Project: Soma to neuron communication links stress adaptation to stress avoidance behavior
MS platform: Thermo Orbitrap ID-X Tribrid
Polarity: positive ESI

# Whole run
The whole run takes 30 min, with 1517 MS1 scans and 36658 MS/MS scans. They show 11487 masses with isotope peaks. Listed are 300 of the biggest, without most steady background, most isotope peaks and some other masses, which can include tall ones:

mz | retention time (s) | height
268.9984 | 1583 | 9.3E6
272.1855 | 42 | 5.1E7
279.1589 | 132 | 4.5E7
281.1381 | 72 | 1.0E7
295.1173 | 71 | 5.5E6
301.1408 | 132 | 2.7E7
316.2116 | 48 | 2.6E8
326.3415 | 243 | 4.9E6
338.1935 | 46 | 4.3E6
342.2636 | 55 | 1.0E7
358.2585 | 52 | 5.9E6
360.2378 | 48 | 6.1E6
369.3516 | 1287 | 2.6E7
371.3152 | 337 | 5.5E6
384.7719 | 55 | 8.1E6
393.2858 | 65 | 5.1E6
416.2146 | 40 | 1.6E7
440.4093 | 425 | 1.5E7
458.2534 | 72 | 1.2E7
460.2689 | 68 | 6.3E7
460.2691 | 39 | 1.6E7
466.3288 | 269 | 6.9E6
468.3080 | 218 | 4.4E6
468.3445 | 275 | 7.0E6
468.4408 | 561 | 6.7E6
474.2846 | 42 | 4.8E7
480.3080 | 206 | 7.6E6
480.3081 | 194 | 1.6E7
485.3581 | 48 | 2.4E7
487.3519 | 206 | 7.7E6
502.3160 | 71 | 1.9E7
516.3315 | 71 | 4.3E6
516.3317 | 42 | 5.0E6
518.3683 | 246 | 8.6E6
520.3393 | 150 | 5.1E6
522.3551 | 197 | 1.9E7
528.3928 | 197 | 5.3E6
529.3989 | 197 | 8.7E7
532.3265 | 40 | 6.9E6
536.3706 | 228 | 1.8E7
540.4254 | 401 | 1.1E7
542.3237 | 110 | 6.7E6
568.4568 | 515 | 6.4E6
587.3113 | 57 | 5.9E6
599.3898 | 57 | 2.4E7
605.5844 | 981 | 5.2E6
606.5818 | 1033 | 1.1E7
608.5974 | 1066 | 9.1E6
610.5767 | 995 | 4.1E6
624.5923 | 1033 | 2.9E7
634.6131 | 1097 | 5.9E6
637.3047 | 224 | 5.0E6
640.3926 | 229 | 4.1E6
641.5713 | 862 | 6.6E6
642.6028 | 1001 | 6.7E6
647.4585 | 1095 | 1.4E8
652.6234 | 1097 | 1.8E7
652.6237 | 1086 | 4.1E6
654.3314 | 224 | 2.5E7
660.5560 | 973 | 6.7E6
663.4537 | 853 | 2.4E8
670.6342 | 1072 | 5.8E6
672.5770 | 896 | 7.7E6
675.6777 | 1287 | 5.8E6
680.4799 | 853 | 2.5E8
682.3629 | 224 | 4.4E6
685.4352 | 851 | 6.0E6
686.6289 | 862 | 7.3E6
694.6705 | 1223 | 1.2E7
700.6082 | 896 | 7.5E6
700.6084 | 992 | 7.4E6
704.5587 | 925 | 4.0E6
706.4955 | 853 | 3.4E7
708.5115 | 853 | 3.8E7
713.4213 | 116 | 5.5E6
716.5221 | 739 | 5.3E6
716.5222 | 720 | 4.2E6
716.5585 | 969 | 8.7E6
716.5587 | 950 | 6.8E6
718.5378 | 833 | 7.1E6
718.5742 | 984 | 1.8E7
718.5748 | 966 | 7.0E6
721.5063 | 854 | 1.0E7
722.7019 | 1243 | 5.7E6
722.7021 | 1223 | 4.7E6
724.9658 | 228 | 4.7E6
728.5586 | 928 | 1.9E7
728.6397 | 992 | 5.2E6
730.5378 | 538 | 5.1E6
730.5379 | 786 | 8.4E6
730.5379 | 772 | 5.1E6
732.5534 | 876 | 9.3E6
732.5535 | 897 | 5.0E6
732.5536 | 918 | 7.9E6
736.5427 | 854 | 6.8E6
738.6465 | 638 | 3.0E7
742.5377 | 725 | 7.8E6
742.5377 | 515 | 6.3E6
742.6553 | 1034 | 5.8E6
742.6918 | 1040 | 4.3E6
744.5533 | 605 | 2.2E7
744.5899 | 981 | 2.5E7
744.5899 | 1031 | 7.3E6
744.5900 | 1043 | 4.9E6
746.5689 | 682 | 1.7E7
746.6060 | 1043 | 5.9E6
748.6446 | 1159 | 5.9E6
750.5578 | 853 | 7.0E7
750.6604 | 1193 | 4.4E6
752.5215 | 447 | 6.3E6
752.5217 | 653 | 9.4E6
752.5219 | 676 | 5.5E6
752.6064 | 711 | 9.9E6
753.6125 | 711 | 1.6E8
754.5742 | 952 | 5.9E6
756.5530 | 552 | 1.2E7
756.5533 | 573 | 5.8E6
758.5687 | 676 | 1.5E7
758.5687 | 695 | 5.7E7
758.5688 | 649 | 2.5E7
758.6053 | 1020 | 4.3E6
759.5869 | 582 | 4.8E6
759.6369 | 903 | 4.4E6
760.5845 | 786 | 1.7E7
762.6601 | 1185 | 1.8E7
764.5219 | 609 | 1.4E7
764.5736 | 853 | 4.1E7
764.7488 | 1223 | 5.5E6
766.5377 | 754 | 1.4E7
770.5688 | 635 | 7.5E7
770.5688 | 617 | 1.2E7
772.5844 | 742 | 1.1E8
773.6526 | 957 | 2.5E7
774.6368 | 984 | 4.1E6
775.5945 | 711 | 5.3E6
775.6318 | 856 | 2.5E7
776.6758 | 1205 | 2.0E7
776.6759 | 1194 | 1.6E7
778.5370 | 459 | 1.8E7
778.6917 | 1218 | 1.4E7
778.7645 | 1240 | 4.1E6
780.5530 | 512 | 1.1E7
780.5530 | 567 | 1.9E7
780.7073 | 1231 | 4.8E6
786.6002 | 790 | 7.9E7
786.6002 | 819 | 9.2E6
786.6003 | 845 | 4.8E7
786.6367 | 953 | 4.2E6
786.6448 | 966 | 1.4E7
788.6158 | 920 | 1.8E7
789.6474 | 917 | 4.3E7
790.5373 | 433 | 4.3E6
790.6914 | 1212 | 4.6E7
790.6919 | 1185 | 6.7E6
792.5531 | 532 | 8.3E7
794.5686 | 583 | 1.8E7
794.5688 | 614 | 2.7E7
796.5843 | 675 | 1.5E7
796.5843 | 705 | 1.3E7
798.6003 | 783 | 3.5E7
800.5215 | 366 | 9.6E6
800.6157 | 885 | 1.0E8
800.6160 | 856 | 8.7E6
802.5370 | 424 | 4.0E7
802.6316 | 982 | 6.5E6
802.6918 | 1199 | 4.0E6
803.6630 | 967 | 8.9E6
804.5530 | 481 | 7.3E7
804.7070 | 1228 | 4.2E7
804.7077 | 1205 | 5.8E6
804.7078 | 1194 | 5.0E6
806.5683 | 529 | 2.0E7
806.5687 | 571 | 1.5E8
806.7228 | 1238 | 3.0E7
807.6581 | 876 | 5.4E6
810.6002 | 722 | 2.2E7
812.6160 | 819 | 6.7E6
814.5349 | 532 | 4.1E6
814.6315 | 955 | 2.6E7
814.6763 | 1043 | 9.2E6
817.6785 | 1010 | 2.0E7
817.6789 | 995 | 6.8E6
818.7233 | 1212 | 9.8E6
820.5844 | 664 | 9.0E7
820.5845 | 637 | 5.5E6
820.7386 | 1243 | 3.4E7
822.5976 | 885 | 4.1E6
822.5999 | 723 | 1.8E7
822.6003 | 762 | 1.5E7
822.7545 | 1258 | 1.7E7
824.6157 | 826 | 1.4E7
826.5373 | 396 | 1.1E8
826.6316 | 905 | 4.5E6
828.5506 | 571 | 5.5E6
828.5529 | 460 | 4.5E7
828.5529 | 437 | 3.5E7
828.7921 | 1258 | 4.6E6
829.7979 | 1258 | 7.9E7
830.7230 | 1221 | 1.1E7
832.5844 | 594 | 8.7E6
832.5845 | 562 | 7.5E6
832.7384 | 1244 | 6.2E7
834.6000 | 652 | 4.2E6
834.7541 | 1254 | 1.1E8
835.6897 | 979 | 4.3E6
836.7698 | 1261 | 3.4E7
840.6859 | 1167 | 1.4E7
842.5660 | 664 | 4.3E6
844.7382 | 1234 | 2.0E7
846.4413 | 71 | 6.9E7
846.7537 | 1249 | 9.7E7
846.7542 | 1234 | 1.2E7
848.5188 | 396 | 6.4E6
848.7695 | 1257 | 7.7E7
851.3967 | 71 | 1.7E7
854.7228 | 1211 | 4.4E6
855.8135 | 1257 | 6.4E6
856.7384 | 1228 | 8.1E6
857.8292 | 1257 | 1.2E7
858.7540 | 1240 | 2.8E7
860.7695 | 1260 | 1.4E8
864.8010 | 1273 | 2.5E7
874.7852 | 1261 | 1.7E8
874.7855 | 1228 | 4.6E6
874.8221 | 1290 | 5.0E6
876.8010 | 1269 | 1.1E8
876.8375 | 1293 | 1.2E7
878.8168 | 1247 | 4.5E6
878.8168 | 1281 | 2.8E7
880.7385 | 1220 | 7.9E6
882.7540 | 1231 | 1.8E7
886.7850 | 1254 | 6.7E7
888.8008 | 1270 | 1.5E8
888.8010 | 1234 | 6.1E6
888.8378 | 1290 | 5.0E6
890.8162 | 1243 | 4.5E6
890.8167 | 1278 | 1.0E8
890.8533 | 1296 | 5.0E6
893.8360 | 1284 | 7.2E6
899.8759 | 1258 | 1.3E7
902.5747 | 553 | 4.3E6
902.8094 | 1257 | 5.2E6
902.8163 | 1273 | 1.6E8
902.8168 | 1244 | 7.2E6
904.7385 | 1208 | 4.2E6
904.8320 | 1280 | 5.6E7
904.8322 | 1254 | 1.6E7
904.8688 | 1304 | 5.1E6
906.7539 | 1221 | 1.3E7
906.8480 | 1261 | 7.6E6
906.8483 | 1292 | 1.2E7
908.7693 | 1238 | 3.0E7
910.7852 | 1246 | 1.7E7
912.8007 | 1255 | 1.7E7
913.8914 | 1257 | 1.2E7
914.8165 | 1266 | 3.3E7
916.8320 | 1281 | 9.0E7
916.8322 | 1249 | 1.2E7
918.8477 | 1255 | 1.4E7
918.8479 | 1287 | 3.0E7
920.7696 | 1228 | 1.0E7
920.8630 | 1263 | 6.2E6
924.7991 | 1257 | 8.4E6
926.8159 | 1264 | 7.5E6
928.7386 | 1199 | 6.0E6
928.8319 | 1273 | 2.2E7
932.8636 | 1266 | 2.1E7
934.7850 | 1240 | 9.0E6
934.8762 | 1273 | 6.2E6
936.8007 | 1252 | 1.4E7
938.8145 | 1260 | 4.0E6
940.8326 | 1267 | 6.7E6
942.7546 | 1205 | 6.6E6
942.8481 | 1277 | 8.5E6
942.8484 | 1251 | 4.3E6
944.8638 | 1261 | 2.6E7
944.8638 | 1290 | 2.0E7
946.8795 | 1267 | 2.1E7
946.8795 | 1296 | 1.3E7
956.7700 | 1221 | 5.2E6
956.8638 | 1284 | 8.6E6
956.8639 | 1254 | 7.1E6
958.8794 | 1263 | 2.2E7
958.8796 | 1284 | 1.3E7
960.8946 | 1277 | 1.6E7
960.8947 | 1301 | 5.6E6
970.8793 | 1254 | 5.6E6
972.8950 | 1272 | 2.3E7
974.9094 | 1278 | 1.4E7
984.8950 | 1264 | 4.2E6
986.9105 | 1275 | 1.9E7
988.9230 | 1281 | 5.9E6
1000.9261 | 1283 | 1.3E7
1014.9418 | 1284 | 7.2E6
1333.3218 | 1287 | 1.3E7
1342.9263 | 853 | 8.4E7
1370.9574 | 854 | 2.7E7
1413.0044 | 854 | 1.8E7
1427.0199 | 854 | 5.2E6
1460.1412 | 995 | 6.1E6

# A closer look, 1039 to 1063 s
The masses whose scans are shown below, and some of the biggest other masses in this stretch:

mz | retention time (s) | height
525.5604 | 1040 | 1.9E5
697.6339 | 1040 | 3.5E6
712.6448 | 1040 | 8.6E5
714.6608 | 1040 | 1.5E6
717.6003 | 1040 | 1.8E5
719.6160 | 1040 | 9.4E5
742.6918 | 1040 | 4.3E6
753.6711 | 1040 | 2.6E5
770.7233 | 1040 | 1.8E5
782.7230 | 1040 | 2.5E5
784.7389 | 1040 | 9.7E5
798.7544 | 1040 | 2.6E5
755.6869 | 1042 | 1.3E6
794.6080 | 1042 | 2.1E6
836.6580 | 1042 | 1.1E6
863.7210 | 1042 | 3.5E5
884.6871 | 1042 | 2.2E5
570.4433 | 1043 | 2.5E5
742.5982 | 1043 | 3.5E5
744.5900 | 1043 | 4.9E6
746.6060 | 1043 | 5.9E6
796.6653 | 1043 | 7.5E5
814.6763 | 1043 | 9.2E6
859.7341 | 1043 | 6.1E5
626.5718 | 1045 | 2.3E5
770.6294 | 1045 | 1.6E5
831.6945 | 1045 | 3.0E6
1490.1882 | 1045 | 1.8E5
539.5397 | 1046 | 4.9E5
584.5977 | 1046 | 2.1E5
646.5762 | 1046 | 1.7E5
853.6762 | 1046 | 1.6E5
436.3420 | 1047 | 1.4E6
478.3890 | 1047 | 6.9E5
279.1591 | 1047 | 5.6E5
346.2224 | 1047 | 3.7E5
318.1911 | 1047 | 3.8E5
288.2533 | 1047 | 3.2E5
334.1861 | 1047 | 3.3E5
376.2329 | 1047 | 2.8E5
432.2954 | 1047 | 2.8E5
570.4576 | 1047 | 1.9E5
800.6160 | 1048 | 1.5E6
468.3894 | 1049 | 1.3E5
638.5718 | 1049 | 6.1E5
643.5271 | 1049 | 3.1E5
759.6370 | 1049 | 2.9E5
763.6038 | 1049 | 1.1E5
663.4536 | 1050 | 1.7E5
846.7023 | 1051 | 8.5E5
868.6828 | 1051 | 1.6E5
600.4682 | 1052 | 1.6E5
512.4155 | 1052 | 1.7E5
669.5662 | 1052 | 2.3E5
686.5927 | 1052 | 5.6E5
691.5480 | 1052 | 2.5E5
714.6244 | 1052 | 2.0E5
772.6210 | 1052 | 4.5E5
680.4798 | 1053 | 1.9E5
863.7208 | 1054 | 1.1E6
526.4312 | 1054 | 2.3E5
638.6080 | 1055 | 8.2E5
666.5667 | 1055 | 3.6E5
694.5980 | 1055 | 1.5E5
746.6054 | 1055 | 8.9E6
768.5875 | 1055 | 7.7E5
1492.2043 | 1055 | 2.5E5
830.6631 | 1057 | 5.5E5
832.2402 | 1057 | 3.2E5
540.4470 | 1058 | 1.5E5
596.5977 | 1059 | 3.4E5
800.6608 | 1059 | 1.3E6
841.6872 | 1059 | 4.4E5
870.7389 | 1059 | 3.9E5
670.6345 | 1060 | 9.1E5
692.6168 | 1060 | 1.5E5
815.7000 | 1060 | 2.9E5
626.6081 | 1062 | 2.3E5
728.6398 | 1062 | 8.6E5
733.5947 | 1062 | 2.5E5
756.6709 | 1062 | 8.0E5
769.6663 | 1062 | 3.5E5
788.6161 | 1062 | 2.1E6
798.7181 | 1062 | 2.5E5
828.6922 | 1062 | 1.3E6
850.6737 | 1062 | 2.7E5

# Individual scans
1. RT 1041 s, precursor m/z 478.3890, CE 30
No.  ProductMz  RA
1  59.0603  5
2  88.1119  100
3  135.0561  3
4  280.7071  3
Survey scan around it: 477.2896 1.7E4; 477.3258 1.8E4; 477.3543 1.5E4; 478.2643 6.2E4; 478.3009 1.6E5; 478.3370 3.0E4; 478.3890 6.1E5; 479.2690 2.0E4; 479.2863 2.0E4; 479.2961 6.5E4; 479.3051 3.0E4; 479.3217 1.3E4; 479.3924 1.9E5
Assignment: Best ion formula, uncertain: C29H52NO4+. Confidence 0.76.
Peak assignments: 88.1119 C5H14N+

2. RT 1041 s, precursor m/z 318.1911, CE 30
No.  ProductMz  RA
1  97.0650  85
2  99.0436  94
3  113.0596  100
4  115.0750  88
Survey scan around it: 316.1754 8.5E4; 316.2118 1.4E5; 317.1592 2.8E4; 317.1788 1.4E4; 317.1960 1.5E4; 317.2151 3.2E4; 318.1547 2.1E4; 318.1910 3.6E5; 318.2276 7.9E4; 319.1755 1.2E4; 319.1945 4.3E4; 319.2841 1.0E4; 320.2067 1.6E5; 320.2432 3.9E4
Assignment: Best ion formula, uncertain: C15H28NO6+. Confidence 0.85.
Peak assignments: 97.0650 C6H9O+; 99.0436 C5H7O2+; 113.0596 C6H9O2+; 115.0750 C6H11O2+

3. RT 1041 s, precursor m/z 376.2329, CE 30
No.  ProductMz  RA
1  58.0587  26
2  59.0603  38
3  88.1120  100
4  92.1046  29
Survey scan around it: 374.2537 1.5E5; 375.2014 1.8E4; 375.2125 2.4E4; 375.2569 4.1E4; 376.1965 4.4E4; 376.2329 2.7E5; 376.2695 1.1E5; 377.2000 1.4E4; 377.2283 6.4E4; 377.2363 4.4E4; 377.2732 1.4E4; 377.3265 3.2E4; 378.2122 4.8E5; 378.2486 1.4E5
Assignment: Best ion formula, uncertain: C18H34NO7+. A better scan would help confirm this. Confidence 0.83.
Peak assignments: 88.1120 C5H14N+

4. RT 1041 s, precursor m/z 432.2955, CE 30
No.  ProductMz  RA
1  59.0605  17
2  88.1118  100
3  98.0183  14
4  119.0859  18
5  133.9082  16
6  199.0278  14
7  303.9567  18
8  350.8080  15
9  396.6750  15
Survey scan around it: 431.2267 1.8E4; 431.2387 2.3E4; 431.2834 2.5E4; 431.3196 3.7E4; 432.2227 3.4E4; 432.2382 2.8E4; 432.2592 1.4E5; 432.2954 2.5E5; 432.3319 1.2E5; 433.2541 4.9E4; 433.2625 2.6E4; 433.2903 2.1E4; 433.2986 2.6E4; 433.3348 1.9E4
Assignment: Best ion formula, uncertain: C22H42NO7+. A better scan would help confirm this. Confidence 0.71. The spectrum may be mixed.
Peak assignments: 88.1118 C5H14N+; 119.0859 C9H11+

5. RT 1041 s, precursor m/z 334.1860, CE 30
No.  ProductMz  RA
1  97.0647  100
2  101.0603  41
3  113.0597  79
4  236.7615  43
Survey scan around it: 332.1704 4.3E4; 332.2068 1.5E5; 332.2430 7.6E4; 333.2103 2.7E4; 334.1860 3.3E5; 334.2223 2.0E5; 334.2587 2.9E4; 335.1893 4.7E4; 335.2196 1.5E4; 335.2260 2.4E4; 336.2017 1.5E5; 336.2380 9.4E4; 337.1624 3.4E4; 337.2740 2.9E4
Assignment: Best ion formula, uncertain: C15H28NO7+. A better scan would help confirm this. Confidence 0.88.
Peak assignments: 97.0647 C6H9O+; 101.0603 C5H9O2+; 113.0597 C6H9O2+

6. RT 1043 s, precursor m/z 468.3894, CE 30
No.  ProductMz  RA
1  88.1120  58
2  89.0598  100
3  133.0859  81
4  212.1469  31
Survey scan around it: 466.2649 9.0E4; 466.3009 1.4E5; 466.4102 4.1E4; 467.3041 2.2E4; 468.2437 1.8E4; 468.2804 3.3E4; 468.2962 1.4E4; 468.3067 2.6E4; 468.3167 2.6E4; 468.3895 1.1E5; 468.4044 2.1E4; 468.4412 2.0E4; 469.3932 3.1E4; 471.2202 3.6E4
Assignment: Best ion formula, uncertain: C24H54NO7+. A better scan would help confirm this. Confidence 0.70. The spectrum may be mixed.

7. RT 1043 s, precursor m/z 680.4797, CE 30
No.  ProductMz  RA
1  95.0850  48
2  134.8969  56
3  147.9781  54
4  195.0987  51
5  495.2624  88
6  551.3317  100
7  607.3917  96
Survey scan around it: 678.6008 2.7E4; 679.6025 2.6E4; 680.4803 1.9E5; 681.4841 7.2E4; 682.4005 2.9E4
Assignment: Best ion formula, uncertain: C42H67NO4P+. A better scan would help confirm this.

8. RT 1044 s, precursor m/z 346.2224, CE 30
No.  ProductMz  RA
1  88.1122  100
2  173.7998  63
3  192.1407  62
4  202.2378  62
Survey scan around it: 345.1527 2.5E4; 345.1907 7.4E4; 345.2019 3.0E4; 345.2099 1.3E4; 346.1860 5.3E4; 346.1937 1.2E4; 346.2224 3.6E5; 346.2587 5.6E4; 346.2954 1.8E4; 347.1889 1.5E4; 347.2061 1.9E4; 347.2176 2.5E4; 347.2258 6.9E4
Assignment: Best ion formula, uncertain: C17H32NO6+. A better scan would help confirm this. Much of the strong signal is not assigned to this ion.

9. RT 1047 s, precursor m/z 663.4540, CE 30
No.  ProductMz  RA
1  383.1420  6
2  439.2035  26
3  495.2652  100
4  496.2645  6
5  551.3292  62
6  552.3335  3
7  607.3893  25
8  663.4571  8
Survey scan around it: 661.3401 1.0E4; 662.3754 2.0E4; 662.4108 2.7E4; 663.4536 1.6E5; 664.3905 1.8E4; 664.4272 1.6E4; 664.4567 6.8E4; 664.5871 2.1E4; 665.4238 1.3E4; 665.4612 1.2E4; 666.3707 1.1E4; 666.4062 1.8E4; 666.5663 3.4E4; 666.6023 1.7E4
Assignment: C42H63O4P, seen as [M+H]+. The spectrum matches Tris(2,4-di-tert-butylphenyl)phosphate, CC(C)(C)c1ccc(OP(=O)(Oc2ccc(C(C)(C)C)cc2C(C)(C)C)Oc2ccc(C(C)(C)C)cc2C(C)(C)C)c(C(C)(C)C)c1 (MSI level 2).
Peak assignments: 439.2035 C26H32O4P+; 495.2652 C30H40O4P+ loss of C12H24; 551.3292 C34H48O4P+ loss of C8H16; 607.3893 C38H56O4P+ loss of C4H8; 663.4571 precursor

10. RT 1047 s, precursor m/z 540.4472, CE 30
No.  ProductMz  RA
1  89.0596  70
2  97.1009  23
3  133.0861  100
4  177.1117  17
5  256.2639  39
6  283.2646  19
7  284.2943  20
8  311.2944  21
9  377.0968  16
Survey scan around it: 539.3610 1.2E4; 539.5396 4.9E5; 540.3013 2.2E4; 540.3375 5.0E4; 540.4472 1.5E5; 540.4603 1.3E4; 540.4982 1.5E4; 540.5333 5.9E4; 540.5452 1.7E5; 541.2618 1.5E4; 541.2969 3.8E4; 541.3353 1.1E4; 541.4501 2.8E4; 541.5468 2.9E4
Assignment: The ion is C28H62NO8+. Confidence 0.97.
Peak assignments: 97.1009 C7H13+; 256.2639 C16H34NO+; 284.2943 C18H38NO+

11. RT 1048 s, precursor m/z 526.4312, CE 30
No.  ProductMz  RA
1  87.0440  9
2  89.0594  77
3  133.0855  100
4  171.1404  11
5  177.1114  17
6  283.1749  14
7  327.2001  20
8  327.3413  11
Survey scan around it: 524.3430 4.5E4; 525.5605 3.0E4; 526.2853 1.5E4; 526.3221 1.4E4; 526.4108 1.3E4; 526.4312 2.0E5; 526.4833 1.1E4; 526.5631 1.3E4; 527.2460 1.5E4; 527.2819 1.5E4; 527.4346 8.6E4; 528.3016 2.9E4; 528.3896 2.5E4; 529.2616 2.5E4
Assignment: C27H60NO8+; most likely C27H56O8 as [M+NH4]+. No structure assigned. Confidence 0.97. Class: Organooxygen compounds.
Peak assignments: 87.0440 C4H7O2+; 283.1749 C12H27O7+; 327.2001 C14H31O8+ loss of C13H29N
Candidates for C27H56O8 [M+NH4]+, with the chance of each: CCCCCCCCCCCCCOCCOCCOCCOCCOCCOCCOCCO (19%); CCCCCCCCCCCC(C)OCCOCCOCCOCCOCCOCCOCCO (in silico) (10%); none of these (71%)

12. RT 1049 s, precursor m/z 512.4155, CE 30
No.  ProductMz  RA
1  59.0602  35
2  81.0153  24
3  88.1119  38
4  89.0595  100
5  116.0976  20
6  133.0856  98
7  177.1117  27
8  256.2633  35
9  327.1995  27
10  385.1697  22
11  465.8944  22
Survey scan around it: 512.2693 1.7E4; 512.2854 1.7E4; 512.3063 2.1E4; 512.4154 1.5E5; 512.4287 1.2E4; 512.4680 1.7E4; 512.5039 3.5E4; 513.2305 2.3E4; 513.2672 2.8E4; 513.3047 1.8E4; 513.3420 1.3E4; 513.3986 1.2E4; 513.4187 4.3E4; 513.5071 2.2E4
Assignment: The ion is C26H58NO8+. Confidence 0.99.
Peak assignments: 89.0595 C4H9O2+; 133.0856 C6H13O3+; 177.1117 C8H17O4+; 256.2633 C16H34NO+

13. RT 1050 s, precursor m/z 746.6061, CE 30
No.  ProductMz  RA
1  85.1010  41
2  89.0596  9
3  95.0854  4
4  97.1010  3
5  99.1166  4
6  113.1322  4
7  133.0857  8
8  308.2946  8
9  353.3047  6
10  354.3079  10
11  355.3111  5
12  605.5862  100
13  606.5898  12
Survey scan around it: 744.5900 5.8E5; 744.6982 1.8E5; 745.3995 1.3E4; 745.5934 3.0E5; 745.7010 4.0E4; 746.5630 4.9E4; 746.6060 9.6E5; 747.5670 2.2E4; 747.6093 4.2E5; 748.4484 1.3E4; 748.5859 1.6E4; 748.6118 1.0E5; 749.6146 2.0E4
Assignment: The ion is C42H85NO7P+. Confidence 1.00.
Peak assignments: 85.1010 C6H13+; 308.2946 C20H38NO+; 353.3047 C22H41O3+; 605.5862 C40H77O3+ loss of C2H8NO4P

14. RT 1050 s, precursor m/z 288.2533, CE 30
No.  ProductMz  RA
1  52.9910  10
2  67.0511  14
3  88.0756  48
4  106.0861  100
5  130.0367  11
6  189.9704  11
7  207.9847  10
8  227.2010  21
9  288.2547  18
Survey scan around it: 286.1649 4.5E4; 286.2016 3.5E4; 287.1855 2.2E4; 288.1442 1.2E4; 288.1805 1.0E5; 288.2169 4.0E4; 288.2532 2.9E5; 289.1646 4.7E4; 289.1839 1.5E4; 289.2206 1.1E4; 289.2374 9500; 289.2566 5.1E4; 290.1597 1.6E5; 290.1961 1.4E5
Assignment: [M+H]+ of C16H33NO3: Lauryl diethanolamide, CCCCCCCCCCCC(=O)N(CCO)CCO, or an isomer much like it. Confidence 0.96. Class: Fatty Acyls.
Peak assignments: 88.0756 C4H10NO+; 106.0861 C4H12NO2+ loss of C12H22O; 227.2010 C14H27O2+ loss of C2H7NO; 288.2547 precursor
Candidates for C16H33NO3 [M+H]+, with the chance of each: Lauryl diethanolamide, CCCCCCCCCCCC(=O)N(CCO)CCO (15%); none of these (85%)

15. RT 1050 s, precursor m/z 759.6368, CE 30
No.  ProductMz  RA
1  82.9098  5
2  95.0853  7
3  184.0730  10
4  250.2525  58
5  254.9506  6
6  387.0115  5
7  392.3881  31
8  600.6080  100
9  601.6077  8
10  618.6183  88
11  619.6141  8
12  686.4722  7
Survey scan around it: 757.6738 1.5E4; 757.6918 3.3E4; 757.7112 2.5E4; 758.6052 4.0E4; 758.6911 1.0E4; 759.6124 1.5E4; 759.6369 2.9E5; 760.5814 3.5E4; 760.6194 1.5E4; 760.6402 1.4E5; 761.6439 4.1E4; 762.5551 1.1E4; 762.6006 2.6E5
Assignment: The ion is C43H88N2O6P+. Confidence 1.00. Class: Organic phosphoric acids and derivatives.
Peak assignments: 95.0853 C7H11+; 184.0730 C5H15NO4P+; 250.2525 C17H32N+; 392.3881 C26H50NO+; 600.6080 C41H78NO+; 618.6183 C41H80NO2+ loss of C2H8NO4P; 619.6141 C40H79N2O2+ loss of C3H9O4P

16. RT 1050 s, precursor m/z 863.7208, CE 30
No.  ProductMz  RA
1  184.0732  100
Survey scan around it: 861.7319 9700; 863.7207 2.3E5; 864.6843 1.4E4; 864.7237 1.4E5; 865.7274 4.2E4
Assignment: The ion is C48H100N2O8P+. Confidence 0.97.
Peak assignments: 184.0732 C5H15NO4P+

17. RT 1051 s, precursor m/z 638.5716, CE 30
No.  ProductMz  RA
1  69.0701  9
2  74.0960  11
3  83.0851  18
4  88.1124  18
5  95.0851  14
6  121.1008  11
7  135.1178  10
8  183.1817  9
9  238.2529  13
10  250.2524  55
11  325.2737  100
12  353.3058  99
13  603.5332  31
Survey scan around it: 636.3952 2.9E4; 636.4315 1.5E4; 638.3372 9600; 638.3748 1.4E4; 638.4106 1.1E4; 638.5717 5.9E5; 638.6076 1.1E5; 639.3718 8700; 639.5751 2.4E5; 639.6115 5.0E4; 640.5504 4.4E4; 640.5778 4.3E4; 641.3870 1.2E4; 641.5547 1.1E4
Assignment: The ion is C39H76NO5+. Confidence 1.00. Class: Glycerolipids.
Peak assignments: 69.0701 C5H9+; 83.0851 C6H11+; 95.0851 C7H11+; 121.1008 C9H13+; 238.2529 C16H32N+; 250.2524 C17H32N+; 325.2737 C20H37O3+; 603.5332 C39H71O4+ loss of H2O + NH3

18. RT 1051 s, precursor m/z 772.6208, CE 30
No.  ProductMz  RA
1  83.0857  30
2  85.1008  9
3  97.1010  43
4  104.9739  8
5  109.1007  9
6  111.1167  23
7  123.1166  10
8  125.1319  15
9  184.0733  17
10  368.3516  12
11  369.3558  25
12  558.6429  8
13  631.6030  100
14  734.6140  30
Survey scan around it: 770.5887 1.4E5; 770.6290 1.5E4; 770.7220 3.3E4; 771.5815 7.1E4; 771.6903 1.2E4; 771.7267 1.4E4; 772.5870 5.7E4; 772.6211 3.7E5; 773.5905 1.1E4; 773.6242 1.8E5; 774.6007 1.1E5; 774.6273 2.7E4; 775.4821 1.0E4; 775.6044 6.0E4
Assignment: The ion is C44H87NO7P+. Confidence 0.97. Class: Glycerophospholipids.
Peak assignments: 83.0857 C6H11+; 85.1008 C6H13+; 97.1010 C7H13+; 104.9739 C2H2O3P+; 109.1007 C8H13+; 111.1167 C8H15+; 123.1166 C9H15+; 125.1319 C9H17+; 184.0733 C5H15NO4P+; 368.3516 C23H46NO2+; 631.6030 C42H79O3+ loss of C2H8NO4P

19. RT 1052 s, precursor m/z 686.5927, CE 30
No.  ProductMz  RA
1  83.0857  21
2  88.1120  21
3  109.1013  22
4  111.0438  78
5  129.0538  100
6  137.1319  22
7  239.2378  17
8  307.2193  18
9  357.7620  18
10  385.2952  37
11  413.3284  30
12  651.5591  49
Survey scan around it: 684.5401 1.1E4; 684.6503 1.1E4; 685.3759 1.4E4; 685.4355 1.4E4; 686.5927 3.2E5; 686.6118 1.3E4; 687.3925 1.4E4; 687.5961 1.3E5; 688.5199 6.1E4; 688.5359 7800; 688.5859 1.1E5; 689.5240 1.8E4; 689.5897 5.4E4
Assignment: The ion is C40H80NO7+. Confidence 1.00.
Peak assignments: 83.0857 C6H11+; 109.1013 C8H13+; 111.0438 C6H7O2+; 129.0538 C6H9O3+; 137.1319 C10H17+; 385.2952 C22H41O5+

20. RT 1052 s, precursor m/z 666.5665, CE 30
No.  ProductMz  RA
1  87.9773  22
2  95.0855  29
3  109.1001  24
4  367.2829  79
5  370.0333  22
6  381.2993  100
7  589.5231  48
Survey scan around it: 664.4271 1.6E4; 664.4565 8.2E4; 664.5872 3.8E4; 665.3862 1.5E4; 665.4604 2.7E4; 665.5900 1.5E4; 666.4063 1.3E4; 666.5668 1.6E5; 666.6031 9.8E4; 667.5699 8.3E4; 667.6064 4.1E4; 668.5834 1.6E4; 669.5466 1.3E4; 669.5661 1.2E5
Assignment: C40H76NO6+; most likely C40H72O6 as [M+NH4]+. No structure assigned. Confidence 0.93.
Peak assignments: 95.0855 C7H11+; 109.1001 C8H13+; 367.2829 C22H39O4+; 381.2993 C23H41O4+

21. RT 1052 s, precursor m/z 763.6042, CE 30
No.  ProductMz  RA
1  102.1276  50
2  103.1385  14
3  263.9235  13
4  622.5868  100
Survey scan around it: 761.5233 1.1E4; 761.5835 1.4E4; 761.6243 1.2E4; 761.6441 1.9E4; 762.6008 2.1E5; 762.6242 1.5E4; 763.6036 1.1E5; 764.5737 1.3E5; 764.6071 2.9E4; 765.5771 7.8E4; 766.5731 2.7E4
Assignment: Likely the lipid PE 37:0 (C42H84NO8P, [M+H]+). The selected precursor is its M+1 isotope peak. Confidence 0.87.

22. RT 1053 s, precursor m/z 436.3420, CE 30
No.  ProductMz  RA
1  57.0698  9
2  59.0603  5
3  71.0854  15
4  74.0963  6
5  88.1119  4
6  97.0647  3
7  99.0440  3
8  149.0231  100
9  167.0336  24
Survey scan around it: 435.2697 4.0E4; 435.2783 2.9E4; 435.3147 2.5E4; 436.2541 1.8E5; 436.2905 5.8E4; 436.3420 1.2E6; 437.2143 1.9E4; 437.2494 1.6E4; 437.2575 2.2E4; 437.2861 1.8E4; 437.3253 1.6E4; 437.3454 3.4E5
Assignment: C26H46NO4+; most likely C26H42O4 as [M+NH4]+. No structure assigned. Confidence 0.97. Class: Benzene and substituted derivatives.
Peak assignments: 57.0698 C4H9+; 71.0854 C5H11+; 149.0231 C8H5O3+; 167.0336 C8H7O4+

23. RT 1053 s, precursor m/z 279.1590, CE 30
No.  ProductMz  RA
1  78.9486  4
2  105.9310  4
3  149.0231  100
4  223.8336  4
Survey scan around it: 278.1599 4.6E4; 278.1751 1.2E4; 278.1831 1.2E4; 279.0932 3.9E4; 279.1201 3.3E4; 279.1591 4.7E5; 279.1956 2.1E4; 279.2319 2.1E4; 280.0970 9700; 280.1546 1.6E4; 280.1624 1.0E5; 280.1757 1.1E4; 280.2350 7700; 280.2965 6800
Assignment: The ion is C16H23O4+. Confidence 0.93.
Peak assignments: 149.0231 C8H5O3+ loss of C8H18O
Candidates for C16H22O4 [M+H]+, with the chance of each: Diisobutyl phthalate, CC(C)COC(=O)c1ccccc1C(=O)OCC(C)C (26%); Dibutyl phthalate, CCCCOC(=O)c1ccccc1C(=O)OCCCC (6%); Octyl hydrogen phthalate, CCCCCCCCOC(=O)c1ccccc1C(=O)O (5%); none of these (63%)

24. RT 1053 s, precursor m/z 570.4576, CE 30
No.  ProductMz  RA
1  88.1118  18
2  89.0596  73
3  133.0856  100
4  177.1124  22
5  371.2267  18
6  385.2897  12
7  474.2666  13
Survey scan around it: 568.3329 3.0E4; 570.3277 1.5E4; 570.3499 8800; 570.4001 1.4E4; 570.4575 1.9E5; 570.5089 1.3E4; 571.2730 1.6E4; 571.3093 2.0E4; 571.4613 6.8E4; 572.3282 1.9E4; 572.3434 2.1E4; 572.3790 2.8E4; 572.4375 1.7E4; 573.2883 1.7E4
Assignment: C29H64NO9+; most likely C29H60O9 as [M+NH4]+. No structure assigned. Confidence 0.93. Class: Organooxygen compounds.
Peak assignments: 89.0596 C4H9O2+; 133.0856 C6H13O3+; 177.1124 C8H17O4+; 371.2267 C16H35O9+ loss of C13H29N
Candidates for C29H60O9 [M+NH4]+, with the chance of each: CCCCCCCCCCCC(C)OCCOCCOCCOCCOCCOCCOCCOCCO (26%); CCCCCCCCCCCCCOCCOCCOCCOCCOCCOCCOCCOCCO (14%); CCCCCCCCCCC(CC)OCCOCCOCCOCCOCCOCCOCCOCCO (in silico) (4%); CCCCCCC(CCCCCC)OCCOCCOCCOCCOCCOCCOCCOCCO (in silico) (3%); none of these (53%)

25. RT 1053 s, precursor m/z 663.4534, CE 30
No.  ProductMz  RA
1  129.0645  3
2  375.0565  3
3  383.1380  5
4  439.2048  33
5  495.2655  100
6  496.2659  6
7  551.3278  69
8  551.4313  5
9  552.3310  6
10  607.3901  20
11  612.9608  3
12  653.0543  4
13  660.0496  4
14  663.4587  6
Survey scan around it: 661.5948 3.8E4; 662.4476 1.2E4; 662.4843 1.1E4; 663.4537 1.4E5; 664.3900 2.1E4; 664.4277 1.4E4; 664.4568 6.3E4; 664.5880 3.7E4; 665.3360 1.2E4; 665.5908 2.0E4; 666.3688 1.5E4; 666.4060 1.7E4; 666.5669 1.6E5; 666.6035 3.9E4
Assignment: C42H63O4P, seen as [M+H]+. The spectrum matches Tris(2,4-di-tert-butylphenyl)phosphate, CC(C)(C)c1ccc(OP(=O)(Oc2ccc(C(C)(C)C)cc2C(C)(C)C)Oc2ccc(C(C)(C)C)cc2C(C)(C)C)c(C(C)(C)C)c1 (MSI level 2). Belongs to Organic acids and derivatives > Organic phosphoric acids and derivatives.
Peak assignments: 495.2655 C30H40O4P+ loss of C12H24; 551.3278 C34H48O4P+ loss of C8H16; 607.3901 C38H56O4P+ loss of C4H8; 663.4587 precursor

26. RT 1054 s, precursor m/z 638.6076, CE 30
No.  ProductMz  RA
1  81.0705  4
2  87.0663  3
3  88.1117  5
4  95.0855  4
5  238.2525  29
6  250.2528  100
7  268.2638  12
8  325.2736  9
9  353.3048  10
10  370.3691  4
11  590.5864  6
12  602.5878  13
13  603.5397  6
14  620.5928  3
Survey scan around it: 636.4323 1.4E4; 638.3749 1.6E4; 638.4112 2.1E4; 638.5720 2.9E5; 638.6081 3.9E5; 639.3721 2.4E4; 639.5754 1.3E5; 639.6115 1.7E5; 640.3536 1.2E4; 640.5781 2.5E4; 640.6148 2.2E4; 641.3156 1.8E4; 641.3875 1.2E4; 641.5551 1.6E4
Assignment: The ion is C40H80NO4+. Confidence 1.00.
Peak assignments: 88.1117 C5H14N+; 238.2525 C16H32N+; 250.2528 C17H32N+; 268.2638 C17H34NO+; 325.2736 C20H37O3+; 353.3048 C22H41O3+; 590.5864 C39H76NO2+ loss of CH4O2; 602.5878 C40H76NO2+ loss of 2 H2O

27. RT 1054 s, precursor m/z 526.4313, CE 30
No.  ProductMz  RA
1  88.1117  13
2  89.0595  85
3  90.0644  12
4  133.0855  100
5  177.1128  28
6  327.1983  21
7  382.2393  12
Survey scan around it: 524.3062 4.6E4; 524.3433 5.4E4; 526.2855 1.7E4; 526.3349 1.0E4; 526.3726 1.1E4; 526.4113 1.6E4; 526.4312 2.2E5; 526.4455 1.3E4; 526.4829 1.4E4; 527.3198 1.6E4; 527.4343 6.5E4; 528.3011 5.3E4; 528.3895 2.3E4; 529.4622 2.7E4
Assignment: C27H60NO8+; most likely C27H56O8 as [M+NH4]+. No structure assigned. Confidence 0.97. Class: Organooxygen compounds.
Candidates for C27H56O8 [M+NH4]+, with the chance of each: CCCCCCCCCCCCCOCCOCCOCCOCCOCCOCCOCCO (19%); CCCCCCCCCCCC(C)OCCOCCOCCOCCOCCOCCOCCO (in silico) (10%); none of these (71%)

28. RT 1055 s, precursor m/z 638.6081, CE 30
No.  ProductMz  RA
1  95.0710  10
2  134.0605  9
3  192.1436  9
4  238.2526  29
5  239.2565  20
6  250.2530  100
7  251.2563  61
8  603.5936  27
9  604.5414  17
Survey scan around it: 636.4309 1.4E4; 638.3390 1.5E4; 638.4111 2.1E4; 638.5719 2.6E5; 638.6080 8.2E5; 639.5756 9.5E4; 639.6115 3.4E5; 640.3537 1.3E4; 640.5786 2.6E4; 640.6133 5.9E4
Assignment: Lipid Cer 40:1;O3 (C40H79NO4, [M+H]+); chains and positions are not fixed. Confidence 0.95.
Peak assignments: 134.0605 C8H8NO+; 238.2526 C16H32N+; 250.2530 C17H32N+

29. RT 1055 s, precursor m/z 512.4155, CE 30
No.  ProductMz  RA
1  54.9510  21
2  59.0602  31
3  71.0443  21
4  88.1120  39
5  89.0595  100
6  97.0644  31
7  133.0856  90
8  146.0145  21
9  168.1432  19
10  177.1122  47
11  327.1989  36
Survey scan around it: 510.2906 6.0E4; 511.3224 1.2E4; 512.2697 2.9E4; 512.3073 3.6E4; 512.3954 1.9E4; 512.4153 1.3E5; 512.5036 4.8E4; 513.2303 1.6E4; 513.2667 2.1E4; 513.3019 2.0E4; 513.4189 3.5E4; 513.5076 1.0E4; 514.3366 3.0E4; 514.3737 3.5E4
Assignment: The ion is C26H58NO8+. Confidence 0.99. Class: Organooxygen compounds.
Peak assignments: 89.0595 C4H9O2+; 97.0644 C6H9O+; 133.0856 C6H13O3+; 177.1122 C8H17O4+

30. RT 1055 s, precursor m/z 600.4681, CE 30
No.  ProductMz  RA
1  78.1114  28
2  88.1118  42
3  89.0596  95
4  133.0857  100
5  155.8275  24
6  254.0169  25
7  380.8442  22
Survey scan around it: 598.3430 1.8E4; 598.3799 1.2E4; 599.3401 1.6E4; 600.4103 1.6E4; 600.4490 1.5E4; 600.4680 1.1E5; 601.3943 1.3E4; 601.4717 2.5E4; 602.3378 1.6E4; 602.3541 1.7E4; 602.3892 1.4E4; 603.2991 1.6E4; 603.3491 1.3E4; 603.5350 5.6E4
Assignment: The ion is C30H66NO10+. Confidence 0.90. Class: Organooxygen compounds.
Peak assignments: 89.0596 C4H9O2+; 133.0857 C6H13O3+

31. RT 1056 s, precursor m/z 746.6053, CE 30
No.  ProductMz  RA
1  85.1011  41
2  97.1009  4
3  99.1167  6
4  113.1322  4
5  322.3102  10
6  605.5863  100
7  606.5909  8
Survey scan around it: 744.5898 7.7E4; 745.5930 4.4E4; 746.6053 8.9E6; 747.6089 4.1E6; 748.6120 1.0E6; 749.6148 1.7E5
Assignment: The ion is C42H85NO7P+. Confidence 1.00. Class: Glycerophospholipids.
Peak assignments: 85.1011 C6H13+; 99.1167 C7H15+; 322.3102 C21H40NO+; 605.5863 C40H77O3+ loss of C2H8NO4P

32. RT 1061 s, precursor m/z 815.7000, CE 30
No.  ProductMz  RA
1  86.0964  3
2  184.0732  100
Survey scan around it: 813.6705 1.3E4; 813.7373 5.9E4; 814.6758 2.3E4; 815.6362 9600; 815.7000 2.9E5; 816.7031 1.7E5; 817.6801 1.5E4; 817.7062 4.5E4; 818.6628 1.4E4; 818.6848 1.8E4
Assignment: Lipid SM 42:1;O2 (C47H95N2O6P, [M+H]+); chains and positions are not fixed. Confidence 0.92.
Peak assignments: 184.0732 C5H15NO4P+

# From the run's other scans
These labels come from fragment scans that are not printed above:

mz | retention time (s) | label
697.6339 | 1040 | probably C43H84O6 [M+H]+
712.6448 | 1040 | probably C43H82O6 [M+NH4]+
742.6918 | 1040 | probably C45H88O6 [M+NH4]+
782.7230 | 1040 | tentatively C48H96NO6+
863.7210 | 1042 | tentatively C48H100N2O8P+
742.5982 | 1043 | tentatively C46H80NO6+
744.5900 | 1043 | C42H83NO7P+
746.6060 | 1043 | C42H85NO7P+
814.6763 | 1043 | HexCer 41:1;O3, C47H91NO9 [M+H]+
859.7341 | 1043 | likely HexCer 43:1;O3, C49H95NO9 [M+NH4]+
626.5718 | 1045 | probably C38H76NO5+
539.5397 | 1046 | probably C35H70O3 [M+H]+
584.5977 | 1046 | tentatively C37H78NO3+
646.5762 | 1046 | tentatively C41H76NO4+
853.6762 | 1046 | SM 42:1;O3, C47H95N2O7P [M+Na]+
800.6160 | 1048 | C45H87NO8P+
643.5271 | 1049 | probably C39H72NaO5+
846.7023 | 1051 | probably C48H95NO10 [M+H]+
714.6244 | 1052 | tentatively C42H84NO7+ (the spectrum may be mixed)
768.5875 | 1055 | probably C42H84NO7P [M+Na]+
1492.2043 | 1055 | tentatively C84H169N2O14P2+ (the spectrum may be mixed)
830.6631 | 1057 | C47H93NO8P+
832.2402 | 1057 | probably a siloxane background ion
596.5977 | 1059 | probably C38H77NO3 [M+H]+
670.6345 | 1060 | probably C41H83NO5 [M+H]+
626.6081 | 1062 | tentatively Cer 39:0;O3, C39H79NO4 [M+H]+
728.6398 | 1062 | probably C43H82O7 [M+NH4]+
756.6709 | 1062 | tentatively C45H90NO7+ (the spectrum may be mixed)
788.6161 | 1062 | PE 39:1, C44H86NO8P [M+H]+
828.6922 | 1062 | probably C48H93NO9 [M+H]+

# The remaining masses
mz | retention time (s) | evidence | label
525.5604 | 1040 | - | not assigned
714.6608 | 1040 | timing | probably [M+NH4]+ of the molecule that gives 697.6339 (C43H84O6)
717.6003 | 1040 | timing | probably [M+Na]+ of the molecule that gives 712.6448 (C43H82O6)
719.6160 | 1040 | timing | probably [M+Na]+ of the molecule that gives 697.6339 (C43H84O6)
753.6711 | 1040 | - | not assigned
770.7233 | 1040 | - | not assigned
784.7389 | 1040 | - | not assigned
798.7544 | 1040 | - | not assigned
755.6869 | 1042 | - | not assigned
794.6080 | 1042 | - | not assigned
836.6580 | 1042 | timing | probably [M+Na]+ of the molecule that gives 814.6763 (HexCer 41:1;O3)
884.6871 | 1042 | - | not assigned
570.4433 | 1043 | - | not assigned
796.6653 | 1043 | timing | probably [M+H-H2O]+ of the molecule that gives 814.6763 (HexCer 41:1;O3)
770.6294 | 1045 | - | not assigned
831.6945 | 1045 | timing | probably [M+H]+ of the molecule that gives 853.6762 (SM 42:1;O3)
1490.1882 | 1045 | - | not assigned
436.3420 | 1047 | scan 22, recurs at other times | probably C26H42O4 [M+NH4]+ (perhaps background, or a peak's tail)
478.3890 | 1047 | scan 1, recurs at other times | tentatively C29H52NO4+ (perhaps background, or a peak's tail)
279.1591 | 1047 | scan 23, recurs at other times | C16H23O4+ (perhaps background, or a peak's tail)
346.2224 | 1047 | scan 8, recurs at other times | tentatively C17H32NO6+ (the spectrum may be mixed) (perhaps background, or a peak's tail)
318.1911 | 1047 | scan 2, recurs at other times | tentatively C15H28NO6+ (perhaps background, or a peak's tail)
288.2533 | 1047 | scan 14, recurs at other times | Lauryl diethanolamide or an isomer, C16H33NO3 [M+H]+, usually a lab contaminant (perhaps background, or a peak's tail)
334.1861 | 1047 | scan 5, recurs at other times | tentatively C15H28NO7+ (perhaps background, or a peak's tail)
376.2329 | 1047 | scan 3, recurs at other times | tentatively C18H34NO7+ (perhaps background, or a peak's tail)
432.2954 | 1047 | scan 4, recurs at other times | tentatively C22H42NO7+ (the spectrum may be mixed) (perhaps background, or a peak's tail)
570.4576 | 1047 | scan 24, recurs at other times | probably C29H60O9 [M+NH4]+ (perhaps background, or a peak's tail)
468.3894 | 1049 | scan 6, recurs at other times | tentatively C24H54NO7+ (the spectrum may be mixed) (perhaps background, or a peak's tail)
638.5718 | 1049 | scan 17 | C39H76NO5+
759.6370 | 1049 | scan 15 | C43H88N2O6P+
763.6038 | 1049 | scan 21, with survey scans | probably an isotope peak of 762.6007
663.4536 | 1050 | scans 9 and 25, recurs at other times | putatively Tris(2,4-di-tert-butylphenyl)phosphate, C42H63O4P [M+H]+, usually a lab contaminant (perhaps background, or a peak's tail)
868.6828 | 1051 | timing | probably [M+Na]+ of the molecule that gives 846.7023 (C48H95NO10)
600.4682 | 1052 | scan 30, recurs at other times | C30H66NO10+ (perhaps background, or a peak's tail)
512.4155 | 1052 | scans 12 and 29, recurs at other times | C26H58NO8+ (perhaps background, or a peak's tail)
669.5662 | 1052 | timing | probably [M+H]+ of the molecule that gives 686.5927 (C40H76O7)
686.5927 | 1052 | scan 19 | C40H80NO7+, which with 669.5662 and 691.5480 fits [M+NH4]+ of C40H76O7
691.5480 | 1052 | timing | probably [M+Na]+ of the molecule that gives 686.5927 (C40H76O7)
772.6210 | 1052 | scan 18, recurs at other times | C44H87NO7P+ (perhaps background, or a peak's tail)
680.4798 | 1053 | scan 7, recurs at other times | tentatively C42H67NO4P+ (perhaps background, or a peak's tail)
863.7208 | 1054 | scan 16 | C48H100N2O8P+
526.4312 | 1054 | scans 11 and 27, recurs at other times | probably C27H56O8 [M+NH4]+ (perhaps background, or a peak's tail)
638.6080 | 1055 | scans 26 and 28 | Cer 40:1;O3, C40H79NO4 [M+H]+
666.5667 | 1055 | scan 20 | probably C40H72O6 [M+NH4]+
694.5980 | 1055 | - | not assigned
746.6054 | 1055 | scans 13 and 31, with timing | probably [M+H]+ of the molecule that gives 768.5875 (C42H84NO7P)
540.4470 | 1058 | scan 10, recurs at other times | C28H62NO8+ (perhaps background, or a peak's tail)
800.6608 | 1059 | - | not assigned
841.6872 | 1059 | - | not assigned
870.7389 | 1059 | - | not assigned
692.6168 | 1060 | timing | probably [M+Na]+ of the molecule that gives 670.6345 (C41H83NO5)
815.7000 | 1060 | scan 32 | SM 42:1;O2, C47H95N2O6P [M+H]+
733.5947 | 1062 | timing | probably [M+Na]+ of the molecule that gives 728.6398 (C43H82O7)
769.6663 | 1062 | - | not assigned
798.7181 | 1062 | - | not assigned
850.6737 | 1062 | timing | probably [M+Na]+ of the molecule that gives 828.6922 (C48H93NO9)

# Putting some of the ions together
- At 1040 s, 3 masses probably come from one molecule, C43H84O6: 697.6339 [M+H]+, 719.6160 [M+Na]+ and 714.6608 [M+NH4]+.
- At 1040 s, 2 masses probably come from one molecule, C43H82O6: 712.6448 [M+NH4]+ and 717.6003 [M+Na]+.
- At 1043 s, 3 masses probably come from one molecule, HexCer 41:1;O3 (C47H91NO9): 814.6763 [M+H]+, 836.6580 [M+Na]+ and 796.6653 [M+H-H2O]+.
- At 1046 s, 2 masses probably come from one molecule, SM 42:1;O3 (C47H95N2O7P): 853.6762 [M+Na]+ and 831.6945 [M+H]+.
- At 1051 s, 2 masses probably come from one molecule, C48H95NO10: 846.7023 [M+H]+ and 868.6828 [M+Na]+.
- At 1052 s, 3 masses probably come from one molecule, C40H76O7: 686.5927 [M+NH4]+, 669.5662 [M+H]+ and 691.5480 [M+Na]+.
- At 1055 s, 2 masses probably come from one molecule, C42H84NO7P: 768.5875 [M+Na]+ and 746.6054 [M+H]+.
- At 1060 s, 2 masses probably come from one molecule, C41H83NO5: 670.6345 [M+H]+ and 692.6168 [M+Na]+.
- At 1062 s, 2 masses probably come from one molecule, C48H93NO9: 828.6922 [M+H]+ and 850.6737 [M+Na]+.
- At 1062 s, 2 masses probably come from one molecule, C43H82O7: 728.6398 [M+NH4]+ and 733.5947 [M+Na]+.